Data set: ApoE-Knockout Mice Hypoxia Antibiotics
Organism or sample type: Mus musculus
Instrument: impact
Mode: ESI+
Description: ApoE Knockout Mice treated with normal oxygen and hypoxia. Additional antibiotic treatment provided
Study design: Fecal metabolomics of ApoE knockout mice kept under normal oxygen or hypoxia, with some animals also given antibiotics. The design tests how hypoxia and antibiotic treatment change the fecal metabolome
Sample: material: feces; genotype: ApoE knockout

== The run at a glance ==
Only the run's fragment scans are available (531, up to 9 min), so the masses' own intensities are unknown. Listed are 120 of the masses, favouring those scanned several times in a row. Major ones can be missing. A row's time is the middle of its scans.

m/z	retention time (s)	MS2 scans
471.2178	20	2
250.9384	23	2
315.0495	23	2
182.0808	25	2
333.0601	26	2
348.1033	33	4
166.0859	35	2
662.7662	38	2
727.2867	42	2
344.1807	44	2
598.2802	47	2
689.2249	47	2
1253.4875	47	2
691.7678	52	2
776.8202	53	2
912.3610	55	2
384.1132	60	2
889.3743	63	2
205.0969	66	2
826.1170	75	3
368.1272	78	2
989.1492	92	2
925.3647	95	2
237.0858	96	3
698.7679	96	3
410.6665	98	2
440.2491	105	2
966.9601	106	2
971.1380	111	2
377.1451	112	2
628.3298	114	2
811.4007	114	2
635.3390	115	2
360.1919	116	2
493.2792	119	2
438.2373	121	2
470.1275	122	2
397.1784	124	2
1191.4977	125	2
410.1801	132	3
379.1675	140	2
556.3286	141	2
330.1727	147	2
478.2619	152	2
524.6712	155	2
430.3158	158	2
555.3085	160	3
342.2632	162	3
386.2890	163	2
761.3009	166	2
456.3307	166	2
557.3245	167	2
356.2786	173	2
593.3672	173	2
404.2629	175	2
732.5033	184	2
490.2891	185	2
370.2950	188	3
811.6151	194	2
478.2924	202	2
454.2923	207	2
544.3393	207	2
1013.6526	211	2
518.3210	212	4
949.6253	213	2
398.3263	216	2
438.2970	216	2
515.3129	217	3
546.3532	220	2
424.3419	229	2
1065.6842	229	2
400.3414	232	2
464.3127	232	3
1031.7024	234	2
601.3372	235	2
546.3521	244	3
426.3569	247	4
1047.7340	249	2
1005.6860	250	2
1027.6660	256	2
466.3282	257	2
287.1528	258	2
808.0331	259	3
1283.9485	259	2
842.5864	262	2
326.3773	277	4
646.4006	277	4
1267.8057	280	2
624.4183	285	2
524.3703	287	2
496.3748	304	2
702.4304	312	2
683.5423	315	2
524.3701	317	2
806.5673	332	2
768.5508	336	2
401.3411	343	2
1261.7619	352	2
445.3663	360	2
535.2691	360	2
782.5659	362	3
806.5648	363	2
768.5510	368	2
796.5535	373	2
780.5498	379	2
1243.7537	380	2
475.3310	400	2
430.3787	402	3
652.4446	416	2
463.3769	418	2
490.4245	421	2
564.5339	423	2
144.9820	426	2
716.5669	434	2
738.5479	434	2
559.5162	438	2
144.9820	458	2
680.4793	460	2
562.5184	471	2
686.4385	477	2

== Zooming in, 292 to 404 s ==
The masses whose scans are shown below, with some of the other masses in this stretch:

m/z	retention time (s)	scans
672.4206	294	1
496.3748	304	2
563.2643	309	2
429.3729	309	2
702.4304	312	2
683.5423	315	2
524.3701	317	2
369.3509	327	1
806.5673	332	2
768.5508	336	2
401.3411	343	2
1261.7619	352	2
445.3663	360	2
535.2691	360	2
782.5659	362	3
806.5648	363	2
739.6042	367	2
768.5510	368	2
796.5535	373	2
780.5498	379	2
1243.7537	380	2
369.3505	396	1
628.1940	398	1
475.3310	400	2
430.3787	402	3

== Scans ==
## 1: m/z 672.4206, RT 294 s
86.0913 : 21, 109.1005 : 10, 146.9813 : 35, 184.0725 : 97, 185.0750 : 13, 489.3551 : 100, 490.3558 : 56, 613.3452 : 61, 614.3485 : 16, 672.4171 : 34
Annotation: Ion formula C33H64NNaO9P+; adduct and structure open. Likely class: Glycerophospholipids.
Fragment ions:
672.4171 C33H64NNaO9P+ (precursor)
613.3452 C30H55NaO9P+ (C3H9N lost)
146.9813 C2H5NaO4P+
109.1005 C8H13+

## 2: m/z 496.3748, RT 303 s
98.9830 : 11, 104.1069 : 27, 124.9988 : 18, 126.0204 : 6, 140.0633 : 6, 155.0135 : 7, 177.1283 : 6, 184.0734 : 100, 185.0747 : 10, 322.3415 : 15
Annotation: Ion C25H55NO6P+, likely [M+H]+ of C25H54NO6P; structure open. Likely class: Glycerophospholipids.
Fragment ions:
184.0734 C5H15NO4P+
124.9988 C2H6O4P+
104.1069 C5H14NO+
98.9830 H4O4P+

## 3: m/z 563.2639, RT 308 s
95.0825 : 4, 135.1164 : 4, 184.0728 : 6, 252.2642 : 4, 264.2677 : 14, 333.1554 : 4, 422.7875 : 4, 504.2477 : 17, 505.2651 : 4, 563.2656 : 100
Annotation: Low-mass fragments fit 135.1164 C10H15+.

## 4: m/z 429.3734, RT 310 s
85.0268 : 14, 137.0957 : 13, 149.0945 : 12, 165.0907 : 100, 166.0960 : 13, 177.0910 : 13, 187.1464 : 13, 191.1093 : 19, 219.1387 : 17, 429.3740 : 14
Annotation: Best ion formula, uncertain: C29H49O2+.
Fragment ions:
429.3740 C29H49O2+ (precursor)
187.1464 C14H19+
177.0910 C11H13O2+
165.0907 C10H13O2+
149.0945 C10H13O+
137.0957 C9H13O+

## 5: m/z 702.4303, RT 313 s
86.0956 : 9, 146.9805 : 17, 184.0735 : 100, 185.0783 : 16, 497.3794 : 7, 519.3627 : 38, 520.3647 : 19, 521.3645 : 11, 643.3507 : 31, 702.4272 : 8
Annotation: Ion formula C34H66NNaO10P+; adduct and structure open. Likely class: Glycerophospholipids.
Fragment ions:
702.4272 C34H66NNaO10P+ (precursor)
146.9805 C2H5NaO4P+
86.0956 C5H12N+

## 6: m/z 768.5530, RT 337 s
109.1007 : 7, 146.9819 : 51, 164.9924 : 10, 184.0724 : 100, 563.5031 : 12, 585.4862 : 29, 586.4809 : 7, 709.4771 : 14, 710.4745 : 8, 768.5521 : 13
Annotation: Best ion formula, uncertain: C43H79NO8P+. Likely class: Glycerophospholipids.
Fragment ions:
768.5521 C43H79NO8P+ (precursor)
710.4745 C39H69NO8P+ (C4H10 lost)
709.4771 C40H70O8P+ (C3H9N lost)
586.4809 C37H64NO4+ (C6H15O4P lost)
585.4862 C38H65O4+ (C5H14NO4P lost)
184.0724 C5H15NO4P+
109.1007 C8H13+

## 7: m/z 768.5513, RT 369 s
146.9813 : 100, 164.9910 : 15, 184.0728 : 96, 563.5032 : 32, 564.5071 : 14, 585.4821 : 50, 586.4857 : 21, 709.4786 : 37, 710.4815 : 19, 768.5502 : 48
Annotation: Best ion formula, uncertain: C43H79NO8P+.
Fragment ions:
768.5502 C43H79NO8P+ (precursor)
710.4815 C40H71O8P+•
709.4786 C40H70O8P+ (C3H9N lost)
585.4821 C38H65O4+ (C5H14NO4P lost)
184.0728 C5H15NO4P+

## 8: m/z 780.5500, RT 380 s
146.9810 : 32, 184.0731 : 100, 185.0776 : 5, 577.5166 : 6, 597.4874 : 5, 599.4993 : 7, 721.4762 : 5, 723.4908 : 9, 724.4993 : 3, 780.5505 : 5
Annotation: Best ion formula, uncertain: C42H80NNaO8P+. Likely class: Glycerophospholipids.
Fragment ions:
780.5505 C42H80NNaO8P+ (precursor)
723.4908 C39H73NaO8P+ (C3H7N lost)
721.4762 C39H71NaO8P+ (C3H9N lost)
597.4874 C39H65O4+
146.9810 C2H5NaO4P+

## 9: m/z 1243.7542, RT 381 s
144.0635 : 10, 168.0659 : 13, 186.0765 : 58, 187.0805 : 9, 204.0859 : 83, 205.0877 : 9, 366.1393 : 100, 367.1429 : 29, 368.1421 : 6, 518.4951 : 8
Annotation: Tentatively iGb4Cer t18:0/16:1, CCCCCCC=CCCCCCCCC(=O)NC(COC1OC(CO)C(OC2OC(CO)C(O)C(OC3OC(CO)C(O)C(OC4OC(CO)C(O)C(O)C4NC(C)=O)C3O)C2O)C(O)C1O)C(O)C(O)CCCCCCCCCCCCCC or a related isomer (C60H110N2O24, [M+H]+). Likely class: Sphingolipids. A better scan would help confirm this.
Fragment ions:
366.1393 C14H24NO10+
204.0859 C8H14NO5+

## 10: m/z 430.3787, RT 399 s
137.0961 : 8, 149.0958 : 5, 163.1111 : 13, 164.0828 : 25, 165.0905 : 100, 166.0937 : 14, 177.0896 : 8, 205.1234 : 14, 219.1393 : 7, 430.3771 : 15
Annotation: Low-mass fragments fit 149.0958 C10H13O+, 137.0961 C9H13O+.

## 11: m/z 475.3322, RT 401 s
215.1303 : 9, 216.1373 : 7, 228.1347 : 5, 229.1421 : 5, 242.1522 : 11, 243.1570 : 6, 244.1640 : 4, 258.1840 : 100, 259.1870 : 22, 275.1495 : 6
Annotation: Best ion formula, uncertain: C31H43N2O2+. A better scan would help confirm this.
Fragment ions:
258.1840 C17H24NO+
242.1522 C16H20NO+
216.1373 C14H18NO+

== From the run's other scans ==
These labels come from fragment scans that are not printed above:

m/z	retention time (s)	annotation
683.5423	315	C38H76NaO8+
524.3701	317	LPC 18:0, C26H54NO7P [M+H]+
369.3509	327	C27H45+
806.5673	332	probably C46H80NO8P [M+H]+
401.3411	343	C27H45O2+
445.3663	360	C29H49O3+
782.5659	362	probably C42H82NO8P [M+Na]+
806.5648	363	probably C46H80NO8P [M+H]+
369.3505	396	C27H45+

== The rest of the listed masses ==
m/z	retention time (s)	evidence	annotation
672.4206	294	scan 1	C33H64NNaO9P+
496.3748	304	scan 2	probably C25H54NO6P [M+H]+
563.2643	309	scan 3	unknown
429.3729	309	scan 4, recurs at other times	tentatively C29H49O2+ (perhaps background, or a peak's tail)
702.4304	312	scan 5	C34H66NNaO10P+
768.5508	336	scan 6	tentatively C43H79NO8P+
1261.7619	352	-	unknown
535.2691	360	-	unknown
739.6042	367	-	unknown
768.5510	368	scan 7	tentatively C43H79NO8P+
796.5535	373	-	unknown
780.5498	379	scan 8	tentatively C42H80NNaO8P+
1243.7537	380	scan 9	tentatively iGb4Cer t18:0/16:1 or an isomer, C60H110N2O24 [M+H]+
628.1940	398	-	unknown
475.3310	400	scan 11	tentatively C31H43N2O2+
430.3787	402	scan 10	unknown